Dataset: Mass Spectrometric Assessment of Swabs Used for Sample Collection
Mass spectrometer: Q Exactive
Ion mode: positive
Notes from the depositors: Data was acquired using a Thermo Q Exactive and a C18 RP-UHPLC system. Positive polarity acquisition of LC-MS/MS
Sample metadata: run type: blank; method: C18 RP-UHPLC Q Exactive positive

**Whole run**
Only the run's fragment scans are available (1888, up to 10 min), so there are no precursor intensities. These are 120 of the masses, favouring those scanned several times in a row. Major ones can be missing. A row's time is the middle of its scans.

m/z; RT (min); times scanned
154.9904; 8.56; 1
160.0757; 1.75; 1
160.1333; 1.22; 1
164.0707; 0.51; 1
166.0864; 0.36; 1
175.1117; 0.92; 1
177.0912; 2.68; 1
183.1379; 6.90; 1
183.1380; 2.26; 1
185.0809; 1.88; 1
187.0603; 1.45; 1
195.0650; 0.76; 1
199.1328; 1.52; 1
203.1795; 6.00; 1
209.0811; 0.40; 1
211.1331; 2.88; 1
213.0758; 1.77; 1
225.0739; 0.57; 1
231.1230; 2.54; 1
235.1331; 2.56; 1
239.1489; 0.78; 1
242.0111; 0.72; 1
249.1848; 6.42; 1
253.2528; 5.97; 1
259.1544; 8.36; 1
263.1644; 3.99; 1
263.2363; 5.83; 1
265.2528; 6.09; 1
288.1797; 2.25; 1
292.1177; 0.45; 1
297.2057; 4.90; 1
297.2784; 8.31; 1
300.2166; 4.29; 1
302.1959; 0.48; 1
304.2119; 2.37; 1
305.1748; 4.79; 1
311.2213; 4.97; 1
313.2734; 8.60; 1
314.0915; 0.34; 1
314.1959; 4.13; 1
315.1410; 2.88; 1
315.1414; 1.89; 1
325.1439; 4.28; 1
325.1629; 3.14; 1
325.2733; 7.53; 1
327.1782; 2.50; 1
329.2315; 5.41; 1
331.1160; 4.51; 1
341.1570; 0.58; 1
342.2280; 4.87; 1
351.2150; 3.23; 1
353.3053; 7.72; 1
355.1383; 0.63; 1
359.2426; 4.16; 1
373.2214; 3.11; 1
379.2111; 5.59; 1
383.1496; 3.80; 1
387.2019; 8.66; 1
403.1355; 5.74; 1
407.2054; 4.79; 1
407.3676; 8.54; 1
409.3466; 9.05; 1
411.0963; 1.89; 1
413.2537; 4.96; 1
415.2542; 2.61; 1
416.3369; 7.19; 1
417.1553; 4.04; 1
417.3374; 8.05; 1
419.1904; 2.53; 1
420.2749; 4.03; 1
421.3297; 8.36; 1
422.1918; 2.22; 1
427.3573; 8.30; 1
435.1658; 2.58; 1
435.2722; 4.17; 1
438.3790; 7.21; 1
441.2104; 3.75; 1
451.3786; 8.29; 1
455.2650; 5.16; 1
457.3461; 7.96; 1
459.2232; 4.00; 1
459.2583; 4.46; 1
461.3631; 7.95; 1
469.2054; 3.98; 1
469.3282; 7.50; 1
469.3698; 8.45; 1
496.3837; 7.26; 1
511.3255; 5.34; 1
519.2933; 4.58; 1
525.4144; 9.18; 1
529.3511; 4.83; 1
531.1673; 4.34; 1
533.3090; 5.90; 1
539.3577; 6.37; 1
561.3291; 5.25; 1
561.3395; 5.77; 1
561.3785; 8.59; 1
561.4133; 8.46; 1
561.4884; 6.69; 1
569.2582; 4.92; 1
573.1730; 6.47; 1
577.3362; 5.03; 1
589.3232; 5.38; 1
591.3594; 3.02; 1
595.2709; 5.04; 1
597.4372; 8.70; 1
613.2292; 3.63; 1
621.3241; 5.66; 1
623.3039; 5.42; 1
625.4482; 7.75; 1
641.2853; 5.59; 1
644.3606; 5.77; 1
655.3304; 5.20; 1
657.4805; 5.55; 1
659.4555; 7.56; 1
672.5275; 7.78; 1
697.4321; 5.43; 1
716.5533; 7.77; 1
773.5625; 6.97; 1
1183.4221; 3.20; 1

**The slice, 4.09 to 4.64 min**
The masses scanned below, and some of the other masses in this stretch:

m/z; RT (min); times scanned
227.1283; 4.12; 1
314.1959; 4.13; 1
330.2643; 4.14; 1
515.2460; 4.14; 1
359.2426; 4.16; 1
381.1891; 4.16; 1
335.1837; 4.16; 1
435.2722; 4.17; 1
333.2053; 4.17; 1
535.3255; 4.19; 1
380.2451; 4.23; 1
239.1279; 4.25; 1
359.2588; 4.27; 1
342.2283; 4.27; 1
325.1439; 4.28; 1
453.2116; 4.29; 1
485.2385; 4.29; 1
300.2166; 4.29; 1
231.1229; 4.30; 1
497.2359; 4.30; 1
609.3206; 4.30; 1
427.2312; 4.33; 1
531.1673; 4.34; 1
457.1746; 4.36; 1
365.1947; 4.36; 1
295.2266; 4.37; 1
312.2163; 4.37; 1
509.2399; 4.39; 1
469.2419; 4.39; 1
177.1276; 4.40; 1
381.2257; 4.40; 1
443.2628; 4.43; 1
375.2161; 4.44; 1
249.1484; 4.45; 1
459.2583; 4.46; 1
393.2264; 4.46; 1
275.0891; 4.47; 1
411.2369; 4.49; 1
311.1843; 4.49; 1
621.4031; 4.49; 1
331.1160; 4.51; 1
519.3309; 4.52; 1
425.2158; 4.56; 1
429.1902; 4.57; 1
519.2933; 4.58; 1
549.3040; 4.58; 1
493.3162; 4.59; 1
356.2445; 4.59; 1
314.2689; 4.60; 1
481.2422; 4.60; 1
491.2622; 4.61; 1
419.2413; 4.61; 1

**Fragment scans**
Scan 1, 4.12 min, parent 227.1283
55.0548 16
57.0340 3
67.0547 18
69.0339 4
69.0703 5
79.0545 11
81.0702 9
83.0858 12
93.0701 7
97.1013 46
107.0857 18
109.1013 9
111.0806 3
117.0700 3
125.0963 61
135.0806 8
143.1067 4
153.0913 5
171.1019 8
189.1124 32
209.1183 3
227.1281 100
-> The ion is C12H19O4+.
Peak assignments:
  m/z 55.0548 C4H7+ (C8H12O4 lost)
  m/z 57.0340 C3H5O+ (C9H14O3 lost)
  m/z 67.0547 C5H7+ (C7H12O4 lost)
  m/z 69.0339 C4H5O+ (C8H14O3 lost)
  m/z 69.0703 C5H9+ (C7H10O4 lost)
  m/z 79.0545 C6H7+ (C6H12O4 lost)
  m/z 81.0702 C6H9+ (C6H10O4 lost)
  m/z 83.0858 C6H11+ (C6H8O4 lost)
  m/z 93.0701 C7H9+ (C5H10O4 lost)
  m/z 97.1013 C7H13+ (C5H6O4 lost)
  m/z 107.0857 C8H11+ (C4H8O4 lost)
  m/z 109.1013 C8H13+ (C4H6O4 lost)
  m/z 111.0806 C7H11O+ (C5H8O3 lost)
  m/z 117.0700 C9H9+
  m/z 143.1067 C8H15O2+ (C4H4O2 lost)
  m/z 153.0913 C9H13O2+ (C3H6O2 lost)
  m/z 171.1019 C9H15O3+ (C3H4O lost)
  m/z 189.1124 C9H17O4+ (C3H2 lost)
  m/z 209.1183 C12H17O3+ (H2O lost)
  m/z 227.1281 C12H19O4+ precursor

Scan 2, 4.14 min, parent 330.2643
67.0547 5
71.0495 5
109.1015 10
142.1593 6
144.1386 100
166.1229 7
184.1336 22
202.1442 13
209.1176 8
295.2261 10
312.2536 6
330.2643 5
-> Ion formula probably C18H36NO4+.
Peak assignments:
  m/z 67.0547 C5H7+
  m/z 71.0495 C4H7O+
  m/z 109.1015 C8H13+
  m/z 142.1593 C9H20N+ (C9H16O4 lost)
  m/z 144.1386 C8H18NO+ (C10H18O3 lost)
  m/z 166.1229 C10H16NO+
  m/z 184.1336 C10H18NO2+ (C8H18O2 lost)
  m/z 202.1442 C10H20NO3+ (C8H16O lost)
  m/z 295.2261 C18H31O3+ (H2O + NH3 lost)
  m/z 312.2536 C18H34NO3+ (H2O lost)
  m/z 330.2643 C18H36NO4+ precursor

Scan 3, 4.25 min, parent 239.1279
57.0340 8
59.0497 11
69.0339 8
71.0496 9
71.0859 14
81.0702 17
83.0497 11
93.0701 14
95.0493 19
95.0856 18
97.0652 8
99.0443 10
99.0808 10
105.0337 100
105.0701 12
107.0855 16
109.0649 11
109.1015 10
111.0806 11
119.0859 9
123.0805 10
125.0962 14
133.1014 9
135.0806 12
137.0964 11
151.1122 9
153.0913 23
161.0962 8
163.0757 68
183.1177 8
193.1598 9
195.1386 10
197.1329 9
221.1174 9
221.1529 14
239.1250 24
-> C13H19O4+; most likely C13H18O4 as [M+H]+. No structure assigned. Likely class: Benzene and substituted derivatives.
Peak assignments:
  m/z 57.0340 C3H5O+ (C10H14O3 lost)
  m/z 59.0497 C3H7O+ (C10H12O3 lost)
  m/z 69.0339 C4H5O+ (C9H14O3 lost)
  m/z 71.0496 C4H7O+ (C9H12O3 lost)
  m/z 71.0859 C5H11+ (C8H8O4 lost)
  m/z 81.0702 C6H9+ (C7H10O4 lost)
  m/z 83.0497 C5H7O+ (C8H12O3 lost)
  m/z 93.0701 C7H9+ (C6H10O4 lost)
  m/z 95.0493 C6H7O+ (C7H12O3 lost)
  m/z 95.0856 C7H11+ (C6H8O4 lost)
  m/z 97.0652 C6H9O+ (C7H10O3 lost)
  m/z 99.0443 C5H7O2+ (C8H12O2 lost)
  m/z 99.0808 C6H11O+ (C7H8O3 lost)
  m/z 105.0337 C7H5O+ (C6H14O3 lost)
  m/z 105.0701 C8H9+ (C5H10O4 lost)
  m/z 107.0855 C8H11+ (C5H8O4 lost)
  m/z 109.0649 C7H9O+ (C6H10O3 lost)
  m/z 109.1015 C8H13+ (C5H6O4 lost)
  m/z 111.0806 C7H11O+ (C6H8O3 lost)
  m/z 119.0859 C9H11+ (C4H8O4 lost)
  m/z 137.0964 C9H13O+ (C4H6O3 lost)
  m/z 151.1122 C10H15O+ (C3H4O3 lost)
  m/z 153.0913 C9H13O2+ (C4H6O2 lost)
  m/z 161.0962 C11H13O+ (C2H6O3 lost)
  m/z 163.0757 C10H11O2+ (C3H8O2 lost)
  m/z 195.1386 C12H19O2+ (CO2 lost)
  m/z 221.1174 C13H17O3+ (H2O lost)

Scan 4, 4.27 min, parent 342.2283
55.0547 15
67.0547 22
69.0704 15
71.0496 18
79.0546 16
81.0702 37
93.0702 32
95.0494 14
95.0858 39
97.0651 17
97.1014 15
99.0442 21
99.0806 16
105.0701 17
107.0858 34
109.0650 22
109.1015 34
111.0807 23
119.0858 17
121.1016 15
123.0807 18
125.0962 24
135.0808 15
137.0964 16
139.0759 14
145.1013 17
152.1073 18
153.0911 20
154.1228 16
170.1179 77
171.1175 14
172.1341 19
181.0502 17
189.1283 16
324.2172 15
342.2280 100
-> Ion formula probably C18H32NO5+.
Peak assignments:
  m/z 55.0547 C4H7+
  m/z 67.0547 C5H7+
  m/z 69.0704 C5H9+
  m/z 71.0496 C4H7O+
  m/z 79.0546 C6H7+
  m/z 81.0702 C6H9+
  m/z 93.0702 C7H9+
  m/z 95.0494 C6H7O+
  m/z 95.0858 C7H11+
  m/z 97.0651 C6H9O+
  m/z 97.1014 C7H13+
  m/z 99.0442 C5H7O2+
  m/z 99.0806 C6H11O+
  m/z 105.0701 C8H9+
  m/z 107.0858 C8H11+
  m/z 109.0650 C7H9O+
  m/z 109.1015 C8H13+
  m/z 111.0807 C7H11O+
  m/z 119.0858 C9H11+
  m/z 137.0964 C9H13O+
  m/z 139.0759 C8H11O2+
  m/z 145.1013 C11H13+
  m/z 152.1073 C9H14NO+ (C9H18O4 lost)
  m/z 153.0911 C9H13O2+ (C9H19NO3 lost)
  m/z 154.1228 C9H16NO+ (C9H16O4 lost)
  m/z 170.1179 C9H16NO2+ (C9H16O3 lost)
  m/z 171.1175 C13H15+
  m/z 172.1341 C9H18NO2+ (C9H14O3 lost)
  m/z 181.0502 C9H9O4+
  m/z 324.2172 C18H30NO4+ (H2O lost)
  m/z 342.2280 C18H32NO5+ precursor

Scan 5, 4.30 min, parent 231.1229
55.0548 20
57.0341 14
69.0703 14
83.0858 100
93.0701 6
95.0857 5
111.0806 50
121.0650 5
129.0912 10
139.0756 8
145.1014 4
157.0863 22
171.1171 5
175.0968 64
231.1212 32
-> The ion is C11H19O5+.
Peak assignments:
  m/z 55.0548 C4H7+ (C7H12O5 lost)
  m/z 57.0341 C3H5O+ (C8H14O4 lost)
  m/z 69.0703 C5H9+ (C6H10O5 lost)
  m/z 83.0858 C6H11+ (C5H8O5 lost)
  m/z 93.0701 C7H9+ (C4H10O5 lost)
  m/z 95.0857 C7H11+ (C4H8O5 lost)
  m/z 111.0806 C7H11O+ (C4H8O4 lost)
  m/z 121.0650 C8H9O+
  m/z 129.0912 C7H13O2+ (C4H6O3 lost)
  m/z 139.0756 C8H11O2+ (C3H8O3 lost)
  m/z 157.0863 C8H13O3+ (C3H6O2 lost)
  m/z 175.0968 C8H15O4+ (C3H4O lost)
  m/z 231.1212 C11H19O5+ precursor

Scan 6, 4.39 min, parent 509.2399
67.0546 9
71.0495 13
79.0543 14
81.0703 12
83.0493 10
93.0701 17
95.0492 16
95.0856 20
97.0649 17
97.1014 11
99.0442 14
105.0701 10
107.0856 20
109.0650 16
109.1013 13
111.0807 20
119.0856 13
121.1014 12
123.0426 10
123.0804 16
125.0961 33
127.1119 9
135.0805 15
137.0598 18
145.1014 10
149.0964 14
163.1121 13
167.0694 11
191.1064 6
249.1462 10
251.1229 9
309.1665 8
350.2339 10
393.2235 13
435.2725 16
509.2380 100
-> Small ions: 163.1121 C11H15O+, 149.0964 C10H13O+, 145.1014 C11H13+, 119.0856 C9H11+, 111.0807 C7H11O+, 109.1013 C8H13+, 109.0650 C7H9O+, 107.0856 C8H11+, 105.0701 C8H9+, 99.0442 C5H7O2+, 97.1014 C7H13+, 97.0649 C6H9O+, 95.0856 C7H11+, 95.0492 C6H7O+, 93.0701 C7H9+, 83.0493 C5H7O+, 81.0703 C6H9+, 79.0543 C6H7+, 71.0495 C4H7O+, 67.0546 C5H7+. Candidate ion formulas, none certain: C26H37O10+, score 0.24. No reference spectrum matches.

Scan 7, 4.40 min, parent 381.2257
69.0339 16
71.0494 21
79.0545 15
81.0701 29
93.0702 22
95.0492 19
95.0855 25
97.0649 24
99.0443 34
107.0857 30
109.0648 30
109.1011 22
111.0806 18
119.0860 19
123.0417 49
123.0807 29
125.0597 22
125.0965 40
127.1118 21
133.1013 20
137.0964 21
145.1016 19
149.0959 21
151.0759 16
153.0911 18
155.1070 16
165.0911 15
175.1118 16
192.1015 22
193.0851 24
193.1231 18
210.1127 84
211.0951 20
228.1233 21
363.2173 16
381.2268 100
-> Ion formula probably C21H33O6+.
Peak assignments:
  m/z 69.0339 C4H5O+
  m/z 71.0494 C4H7O+
  m/z 79.0545 C6H7+
  m/z 81.0701 C6H9+
  m/z 93.0702 C7H9+
  m/z 95.0492 C6H7O+
  m/z 95.0855 C7H11+
  m/z 97.0649 C6H9O+
  m/z 99.0443 C5H7O2+
  m/z 107.0857 C8H11+
  m/z 109.0648 C7H9O+
  m/z 109.1011 C8H13+
  m/z 111.0806 C7H11O+
  m/z 119.0860 C9H11+
  m/z 125.0597 C7H9O2+
  m/z 127.1118 C8H15O+
  m/z 137.0964 C9H13O+
  m/z 145.1016 C11H13+
  m/z 149.0959 C10H13O+
  m/z 151.0759 C9H11O2+
  m/z 153.0911 C9H13O2+
  m/z 155.1070 C9H15O2+
  m/z 165.0911 C10H13O2+
  m/z 175.1118 C12H15O+
  m/z 193.1231 C12H17O2+ (C9H16O4 lost)
  m/z 363.2173 C21H31O5+ (H2O lost)
  m/z 381.2268 C21H33O6+ precursor

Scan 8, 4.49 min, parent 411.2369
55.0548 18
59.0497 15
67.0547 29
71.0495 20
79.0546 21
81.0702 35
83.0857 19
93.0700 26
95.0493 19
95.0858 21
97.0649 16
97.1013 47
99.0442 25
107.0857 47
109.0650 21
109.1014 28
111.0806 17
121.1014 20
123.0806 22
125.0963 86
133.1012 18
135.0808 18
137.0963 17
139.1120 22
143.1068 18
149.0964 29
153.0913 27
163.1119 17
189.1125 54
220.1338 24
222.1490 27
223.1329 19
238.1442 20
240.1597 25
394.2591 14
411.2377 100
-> Ion formula probably C22H35O7+. This ion alone may not settle the call.
Peak assignments:
  m/z 55.0548 C4H7+
  m/z 59.0497 C3H7O+
  m/z 67.0547 C5H7+
  m/z 71.0495 C4H7O+
  m/z 79.0546 C6H7+
  m/z 81.0702 C6H9+
  m/z 83.0857 C6H11+
  m/z 93.0700 C7H9+
  m/z 95.0493 C6H7O+
  m/z 95.0858 C7H11+
  m/z 97.0649 C6H9O+
  m/z 97.1013 C7H13+
  m/z 99.0442 C5H7O2+
  m/z 107.0857 C8H11+
  m/z 109.0650 C7H9O+
  m/z 109.1014 C8H13+
  m/z 111.0806 C7H11O+
  m/z 137.0963 C9H13O+
  m/z 139.1120 C9H15O+
  m/z 143.1068 C8H15O2+
  m/z 149.0964 C10H13O+
  m/z 153.0913 C9H13O2+
  m/z 163.1119 C11H15O+
  m/z 189.1125 C9H17O4+
  m/z 223.1329 C13H19O3+ (C9H16O4 lost)
  m/z 411.2377 C22H35O7+ precursor

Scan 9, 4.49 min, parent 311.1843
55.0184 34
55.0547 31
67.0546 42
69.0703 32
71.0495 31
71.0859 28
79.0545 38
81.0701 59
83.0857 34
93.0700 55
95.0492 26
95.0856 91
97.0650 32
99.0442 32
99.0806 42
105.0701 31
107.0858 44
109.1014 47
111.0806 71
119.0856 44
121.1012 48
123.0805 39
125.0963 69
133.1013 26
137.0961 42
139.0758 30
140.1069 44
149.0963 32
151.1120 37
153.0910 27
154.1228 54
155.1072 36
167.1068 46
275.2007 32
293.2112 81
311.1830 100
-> Ion formula probably C15H28NaO5+.
Peak assignments:
  m/z 55.0184 C3H3O+
  m/z 55.0547 C4H7+
  m/z 67.0546 C5H7+
  m/z 69.0703 C5H9+
  m/z 71.0495 C4H7O+
  m/z 71.0859 C5H11+
  m/z 79.0545 C6H7+
  m/z 81.0701 C6H9+
  m/z 83.0857 C6H11+
  m/z 93.0700 C7H9+
  m/z 95.0492 C6H7O+
  m/z 95.0856 C7H11+
  m/z 97.0650 C6H9O+
  m/z 99.0442 C5H7O2+
  m/z 99.0806 C6H11O+
  m/z 105.0701 C8H9+
  m/z 107.0858 C8H11+
  m/z 109.1014 C8H13+
  m/z 111.0806 C7H11O+
  m/z 119.0856 C9H11+
  m/z 137.0961 C9H13O+
  m/z 139.0758 C8H11O2+
  m/z 149.0963 C10H13O+
  m/z 151.1120 C10H15O+
  m/z 153.0910 C9H13O2+
  m/z 155.1072 C9H15O2+ (C6H13NaO3 lost)
  m/z 167.1068 C10H15O2+
  m/z 311.1830 C15H28NaO5+ precursor

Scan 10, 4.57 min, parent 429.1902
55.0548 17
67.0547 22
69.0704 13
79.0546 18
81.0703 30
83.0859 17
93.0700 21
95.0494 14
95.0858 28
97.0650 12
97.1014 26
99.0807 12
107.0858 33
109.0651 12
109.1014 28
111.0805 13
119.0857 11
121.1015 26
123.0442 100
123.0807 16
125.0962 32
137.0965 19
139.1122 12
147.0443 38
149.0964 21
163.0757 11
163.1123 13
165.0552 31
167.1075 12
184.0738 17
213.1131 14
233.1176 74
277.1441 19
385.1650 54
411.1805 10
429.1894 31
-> Ion formula probably C24H29O7+.
Peak assignments:
  m/z 55.0548 C4H7+
  m/z 67.0547 C5H7+
  m/z 69.0704 C5H9+
  m/z 79.0546 C6H7+
  m/z 81.0703 C6H9+
  m/z 83.0859 C6H11+
  m/z 93.0700 C7H9+
  m/z 95.0494 C6H7O+
  m/z 95.0858 C7H11+
  m/z 97.0650 C6H9O+
  m/z 97.1014 C7H13+
  m/z 99.0807 C6H11O+
  m/z 107.0858 C8H11+
  m/z 109.0651 C7H9O+
  m/z 109.1014 C8H13+
  m/z 111.0805 C7H11O+
  m/z 119.0857 C9H11+
  m/z 123.0442 C7H7O2+
  m/z 137.0965 C9H13O+
  m/z 139.1122 C9H15O+
  m/z 147.0443 C9H7O2+
  m/z 149.0964 C10H13O+
  m/z 163.0757 C10H11O2+
  m/z 163.1123 C11H15O+
  m/z 165.0552 C9H9O3+
  m/z 167.1075 C10H15O2+
  m/z 213.1131 C11H17O4+
  m/z 233.1176 C14H17O3+ (C10H12O4 lost)
  m/z 277.1441 C16H21O4+ (C8H8O3 lost)
  m/z 385.1650 C22H25O6+ (C2H4O lost)
  m/z 411.1805 C24H27O6+ (H2O lost)
  m/z 429.1894 C24H29O7+ precursor

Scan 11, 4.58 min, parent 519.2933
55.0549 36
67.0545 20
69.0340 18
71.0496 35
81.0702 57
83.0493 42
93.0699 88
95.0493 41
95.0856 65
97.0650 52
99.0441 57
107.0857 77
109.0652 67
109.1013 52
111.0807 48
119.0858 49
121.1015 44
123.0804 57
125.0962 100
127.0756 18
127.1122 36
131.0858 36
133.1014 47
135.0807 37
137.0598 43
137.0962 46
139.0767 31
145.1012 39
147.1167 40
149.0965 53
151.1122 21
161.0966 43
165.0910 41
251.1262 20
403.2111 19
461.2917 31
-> C27H44NaO8+; most likely C27H44O8 as [M+Na]+. No structure assigned.
Peak assignments:
  m/z 55.0549 C4H7+
  m/z 67.0545 C5H7+
  m/z 69.0340 C4H5O+
  m/z 71.0496 C4H7O+
  m/z 81.0702 C6H9+
  m/z 83.0493 C5H7O+
  m/z 93.0699 C7H9+
  m/z 95.0493 C6H7O+
  m/z 95.0856 C7H11+
  m/z 97.0650 C6H9O+
  m/z 99.0441 C5H7O2+
  m/z 107.0857 C8H11+
  m/z 109.0652 C7H9O+
  m/z 109.1013 C8H13+
  m/z 111.0807 C7H11O+
  m/z 119.0858 C9H11+
  m/z 127.0756 C7H11O2+
  m/z 127.1122 C8H15O+
  m/z 131.0858 C10H11+
  m/z 137.0598 C8H9O2+
  m/z 137.0962 C9H13O+
  m/z 145.1012 C11H13+
  m/z 147.1167 C11H15+
  m/z 149.0965 C10H13O+
  m/z 151.1122 C10H15O+
  m/z 161.0966 C11H13O+
  m/z 165.0910 C10H13O2+
  m/z 251.1262 C12H20NaO4+
  m/z 403.2111 C21H32NaO6+ (C6H12O2 lost)
  m/z 461.2917 C27H41O6+
Structure candidates for C27H44O8 [M+Na]+, most likely first:
  muristerone a, CC(C)CCC(O)C(C)(O)C1CCC2(O)C3=CC(=O)C4(O)CC(O)C(O)CC4(C)C3C(O)CC12C (0.07)
  CC(C)(O)CCC(O)C(C)(O)C1CCC2(O)C3=CC(=O)C4(O)CC(O)C(O)CC4(C)C3CCC12C (0.06)
  Turkesterone, CC(C)(O)CCC(O)C(C)(O)C1CCC2(O)C3=CC(=O)C4CC(O)C(O)CC4(C)C3C(O)CC12C (0.06)
  other (0.81)

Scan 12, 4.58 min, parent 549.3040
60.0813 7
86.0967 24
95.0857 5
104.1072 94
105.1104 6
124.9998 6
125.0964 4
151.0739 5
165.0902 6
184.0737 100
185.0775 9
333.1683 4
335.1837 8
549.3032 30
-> Small ions: 104.1072 C5H14NO+, 95.0857 C7H11+, 86.0967 C5H12N+, 60.0813 C3H10N+. No confident formula. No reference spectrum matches.

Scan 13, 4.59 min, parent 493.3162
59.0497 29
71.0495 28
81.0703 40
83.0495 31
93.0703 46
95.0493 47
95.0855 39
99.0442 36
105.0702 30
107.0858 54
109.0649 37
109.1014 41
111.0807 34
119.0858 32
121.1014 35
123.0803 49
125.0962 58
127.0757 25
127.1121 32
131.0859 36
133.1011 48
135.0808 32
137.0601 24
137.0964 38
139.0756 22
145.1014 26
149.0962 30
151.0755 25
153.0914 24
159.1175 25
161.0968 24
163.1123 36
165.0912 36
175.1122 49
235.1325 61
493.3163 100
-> Ion formula probably C28H45O7+. This scan alone may not settle the call.
Peak assignments:
  m/z 59.0497 C3H7O+
  m/z 71.0495 C4H7O+
  m/z 81.0703 C6H9+
  m/z 83.0495 C5H7O+
  m/z 93.0703 C7H9+
  m/z 95.0493 C6H7O+
  m/z 95.0855 C7H11+
  m/z 99.0442 C5H7O2+
  m/z 105.0702 C8H9+
  m/z 107.0858 C8H11+
  m/z 109.0649 C7H9O+
  m/z 109.1014 C8H13+
  m/z 111.0807 C7H11O+
  m/z 119.0858 C9H11+
  m/z 127.0757 C7H11O2+
  m/z 127.1121 C8H15O+
  m/z 131.0859 C10H11+
  m/z 137.0601 C8H9O2+
  m/z 137.0964 C9H13O+
  m/z 139.0756 C8H11O2+
  m/z 145.1014 C11H13+
  m/z 149.0962 C10H13O+
  m/z 151.0755 C9H11O2+
  m/z 153.0914 C9H13O2+
  m/z 159.1175 C12H15+
  m/z 161.0968 C11H13O+
  m/z 163.1123 C11H15O+
  m/z 165.0912 C10H13O2+
  m/z 175.1122 C12H15O+
  m/z 235.1325 C14H19O3+
  m/z 493.3163 C28H45O7+ precursor

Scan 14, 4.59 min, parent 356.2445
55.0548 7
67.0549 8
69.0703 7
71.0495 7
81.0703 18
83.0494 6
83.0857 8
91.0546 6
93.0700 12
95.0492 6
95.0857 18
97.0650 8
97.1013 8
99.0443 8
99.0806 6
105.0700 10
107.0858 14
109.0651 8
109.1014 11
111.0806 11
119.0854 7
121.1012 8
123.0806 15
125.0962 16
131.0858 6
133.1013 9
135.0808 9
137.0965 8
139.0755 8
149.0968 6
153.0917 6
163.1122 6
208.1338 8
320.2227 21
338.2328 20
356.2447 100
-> Ion formula probably C19H34NO5+.
Peak assignments:
  m/z 55.0548 C4H7+
  m/z 67.0549 C5H7+
  m/z 69.0703 C5H9+
  m/z 71.0495 C4H7O+
  m/z 81.0703 C6H9+
  m/z 83.0494 C5H7O+
  m/z 83.0857 C6H11+
  m/z 91.0546 C7H7+
  m/z 93.0700 C7H9+
  m/z 95.0492 C6H7O+
  m/z 95.0857 C7H11+
  m/z 97.0650 C6H9O+
  m/z 97.1013 C7H13+
  m/z 99.0443 C5H7O2+
  m/z 99.0806 C6H11O+
  m/z 105.0700 C8H9+
  m/z 107.0858 C8H11+
  m/z 109.0651 C7H9O+
  m/z 109.1014 C8H13+
  m/z 111.0806 C7H11O+
  m/z 119.0854 C9H11+
  m/z 131.0858 C10H11+
  m/z 137.0965 C9H13O+
  m/z 139.0755 C8H11O2+
  m/z 149.0968 C10H13O+
  m/z 153.0917 C9H13O2+
  m/z 163.1122 C11H15O+ (C8H19NO4 lost)
  m/z 208.1338 C12H18NO2+ (C7H16O3 lost)
  m/z 320.2227 C19H30NO3+ (2 H2O lost)
  m/z 338.2328 C19H32NO4+ (H2O lost)
  m/z 356.2447 C19H34NO5+ precursor

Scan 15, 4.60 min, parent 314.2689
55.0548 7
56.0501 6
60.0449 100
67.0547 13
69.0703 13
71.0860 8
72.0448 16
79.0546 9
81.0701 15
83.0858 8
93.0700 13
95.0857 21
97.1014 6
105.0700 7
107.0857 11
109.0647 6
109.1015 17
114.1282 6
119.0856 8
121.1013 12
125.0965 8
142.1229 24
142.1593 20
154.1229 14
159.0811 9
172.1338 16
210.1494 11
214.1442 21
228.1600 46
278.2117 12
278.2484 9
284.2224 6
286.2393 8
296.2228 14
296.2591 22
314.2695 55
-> The ion is C18H36NO3+.
Peak assignments:
  m/z 55.0548 C4H7+
  m/z 56.0501 C3H6N+
  m/z 60.0449 C2H6NO+
  m/z 67.0547 C5H7+
  m/z 69.0703 C5H9+
  m/z 71.0860 C5H11+
  m/z 72.0448 C3H6NO+
  m/z 79.0546 C6H7+
  m/z 81.0701 C6H9+
  m/z 83.0858 C6H11+
  m/z 93.0700 C7H9+
  m/z 95.0857 C7H11+
  m/z 97.1014 C7H13+
  m/z 105.0700 C8H9+
  m/z 107.0857 C8H11+
  m/z 109.0647 C7H9O+
  m/z 109.1015 C8H13+
  m/z 114.1282 C7H16N+
  m/z 119.0856 C9H11+
  m/z 142.1229 C8H16NO+ (C10H20O2 lost)
  m/z 142.1593 C9H20N+ (C9H16O3 lost)
  m/z 154.1229 C9H16NO+ (C9H20O2 lost)
  m/z 172.1338 C9H18NO2+ (C9H18O lost)
  m/z 214.1442 C11H20NO3+ (C7H16 lost)
  m/z 228.1600 C12H22NO3+ (C6H14 lost)
  m/z 278.2484 C18H32NO+ (2 H2O lost)
  m/z 284.2224 C16H30NO3+ (C2H6 lost)
  m/z 286.2393 C16H32NO3+ (C2H4 lost)
  m/z 296.2591 C18H34NO2+ (H2O lost)
  m/z 314.2695 C18H36NO3+ precursor

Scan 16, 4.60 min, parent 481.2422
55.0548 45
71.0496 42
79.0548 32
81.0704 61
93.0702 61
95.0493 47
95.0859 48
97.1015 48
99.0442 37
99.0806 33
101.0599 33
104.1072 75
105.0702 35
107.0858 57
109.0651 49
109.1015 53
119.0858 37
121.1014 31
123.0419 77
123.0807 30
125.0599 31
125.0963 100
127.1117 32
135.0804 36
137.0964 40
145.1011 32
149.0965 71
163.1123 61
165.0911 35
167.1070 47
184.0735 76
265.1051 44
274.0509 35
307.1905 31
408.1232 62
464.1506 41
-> Small ions: 163.1123 C11H15O+, 149.0965 C10H13O+, 145.1011 C11H13+, 137.0964 C9H13O+, 125.0599 C7H9O2+, 119.0858 C9H11+, 109.1015 C8H13+, 109.0651 C7H9O+, 107.0858 C8H11+, 105.0702 C8H9+, 104.1072 C5H14NO+, 101.0599 C5H9O2+, 99.0806 C6H11O+, 99.0442 C5H7O2+, 97.1015 C7H13+, 95.0859 C7H11+, 95.0493 C6H7O+, 93.0702 C7H9+, 81.0704 C6H9+, 79.0548 C6H7+, 71.0496 C4H7O+, 55.0548 C4H7+. No confident formula. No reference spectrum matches.

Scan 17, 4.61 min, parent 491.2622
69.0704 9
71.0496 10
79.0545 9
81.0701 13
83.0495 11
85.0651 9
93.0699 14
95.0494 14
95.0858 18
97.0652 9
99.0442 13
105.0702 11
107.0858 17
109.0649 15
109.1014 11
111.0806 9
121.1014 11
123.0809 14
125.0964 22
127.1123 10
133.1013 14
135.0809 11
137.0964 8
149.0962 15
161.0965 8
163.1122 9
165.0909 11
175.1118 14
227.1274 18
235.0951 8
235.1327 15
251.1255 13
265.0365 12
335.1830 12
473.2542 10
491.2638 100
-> Ion formula probably C25H40NaO8+.
Peak assignments:
  m/z 69.0704 C5H9+
  m/z 71.0496 C4H7O+
  m/z 79.0545 C6H7+
  m/z 81.0701 C6H9+
  m/z 83.0495 C5H7O+
  m/z 85.0651 C5H9O+
  m/z 93.0699 C7H9+
  m/z 95.0494 C6H7O+
  m/z 95.0858 C7H11+
  m/z 97.0652 C6H9O+
  m/z 99.0442 C5H7O2+
  m/z 105.0702 C8H9+
  m/z 107.0858 C8H11+
  m/z 109.0649 C7H9O+
  m/z 109.1014 C8H13+
  m/z 111.0806 C7H11O+
  m/z 127.1123 C8H15O+
  m/z 137.0964 C9H13O+
  m/z 149.0962 C10H13O+
  m/z 161.0965 C11H13O+
  m/z 163.1122 C11H15O+
  m/z 165.0909 C10H13O2+
  m/z 175.1118 C12H15O+
  m/z 227.1274 C12H19O4+
  m/z 235.0951 C11H16NaO4+
  m/z 235.1327 C14H19O3+
  m/z 251.1255 C12H20NaO4+
  m/z 335.1830 C17H28NaO5+ (C8H12O3 lost)
  m/z 473.2542 C25H38NaO7+ (H2O lost)
  m/z 491.2638 C25H40NaO8+ precursor

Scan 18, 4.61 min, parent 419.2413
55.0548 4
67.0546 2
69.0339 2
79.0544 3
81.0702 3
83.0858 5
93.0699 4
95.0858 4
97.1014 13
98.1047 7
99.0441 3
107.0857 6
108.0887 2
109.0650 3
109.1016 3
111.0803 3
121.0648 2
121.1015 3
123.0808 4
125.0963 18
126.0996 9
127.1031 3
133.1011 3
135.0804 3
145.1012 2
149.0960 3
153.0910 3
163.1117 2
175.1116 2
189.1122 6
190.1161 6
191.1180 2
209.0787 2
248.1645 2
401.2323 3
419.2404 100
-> Ion formula probably C22H36NaO6+.
Peak assignments:
  m/z 55.0548 C4H7+
  m/z 67.0546 C5H7+
  m/z 69.0339 C4H5O+
  m/z 79.0544 C6H7+
  m/z 81.0702 C6H9+
  m/z 83.0858 C6H11+
  m/z 93.0699 C7H9+
  m/z 95.0858 C7H11+
  m/z 97.1014 C7H13+
  m/z 99.0441 C5H7O2+
  m/z 107.0857 C8H11+
  m/z 109.0650 C7H9O+
  m/z 109.1016 C8H13+
  m/z 111.0803 C7H11O+
  m/z 121.0648 C8H9O+
  m/z 145.1012 C11H13+
  m/z 149.0960 C10H13O+
  m/z 153.0910 C9H13O2+
  m/z 163.1117 C11H15O+
  m/z 175.1116 C12H15O+
  m/z 189.1122 C9H17O4+
  m/z 209.0787 C9H14NaO4+
  m/z 401.2323 C22H34NaO5+ (H2O lost)
  m/z 419.2404 C22H36NaO6+ precursor

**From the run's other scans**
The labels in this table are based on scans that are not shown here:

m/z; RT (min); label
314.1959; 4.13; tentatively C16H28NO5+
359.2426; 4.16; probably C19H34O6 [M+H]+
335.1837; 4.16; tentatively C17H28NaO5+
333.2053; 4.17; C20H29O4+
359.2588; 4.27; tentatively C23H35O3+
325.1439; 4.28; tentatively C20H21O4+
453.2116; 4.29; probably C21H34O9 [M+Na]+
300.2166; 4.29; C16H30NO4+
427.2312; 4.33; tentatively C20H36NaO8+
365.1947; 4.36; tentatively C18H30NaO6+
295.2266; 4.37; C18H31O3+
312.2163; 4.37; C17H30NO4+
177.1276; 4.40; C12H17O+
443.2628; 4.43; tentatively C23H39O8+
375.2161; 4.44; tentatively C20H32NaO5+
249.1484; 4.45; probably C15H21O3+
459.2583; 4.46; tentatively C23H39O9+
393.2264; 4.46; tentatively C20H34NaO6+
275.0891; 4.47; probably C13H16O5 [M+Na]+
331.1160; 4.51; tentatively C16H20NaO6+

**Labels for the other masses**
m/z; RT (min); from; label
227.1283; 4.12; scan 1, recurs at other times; C12H19O4+ (perhaps background, or a peak's tail)
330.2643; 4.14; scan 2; tentatively C18H36NO4+
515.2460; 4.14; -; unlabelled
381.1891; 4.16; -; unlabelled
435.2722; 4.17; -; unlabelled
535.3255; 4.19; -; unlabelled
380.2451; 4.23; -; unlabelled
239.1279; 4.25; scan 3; probably C13H18O4 [M+H]+
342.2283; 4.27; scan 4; tentatively C18H32NO5+
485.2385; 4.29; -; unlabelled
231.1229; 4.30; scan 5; C11H19O5+
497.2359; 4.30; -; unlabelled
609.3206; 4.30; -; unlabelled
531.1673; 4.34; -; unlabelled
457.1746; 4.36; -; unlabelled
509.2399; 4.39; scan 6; unlabelled
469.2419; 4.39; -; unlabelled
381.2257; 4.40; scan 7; tentatively C21H33O6+
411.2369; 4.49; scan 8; tentatively C22H35O7+
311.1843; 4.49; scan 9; tentatively C15H28NaO5+
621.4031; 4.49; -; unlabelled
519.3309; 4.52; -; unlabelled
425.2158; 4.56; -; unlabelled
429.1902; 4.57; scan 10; tentatively C24H29O7+
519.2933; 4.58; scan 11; probably C27H44O8 [M+Na]+
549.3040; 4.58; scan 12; unlabelled
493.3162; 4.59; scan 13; tentatively C28H45O7+
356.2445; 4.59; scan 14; tentatively C19H34NO5+
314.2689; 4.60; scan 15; C18H36NO3+
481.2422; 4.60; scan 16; unlabelled
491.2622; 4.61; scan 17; tentatively C25H40NaO8+
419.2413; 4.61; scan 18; tentatively C22H36NaO6+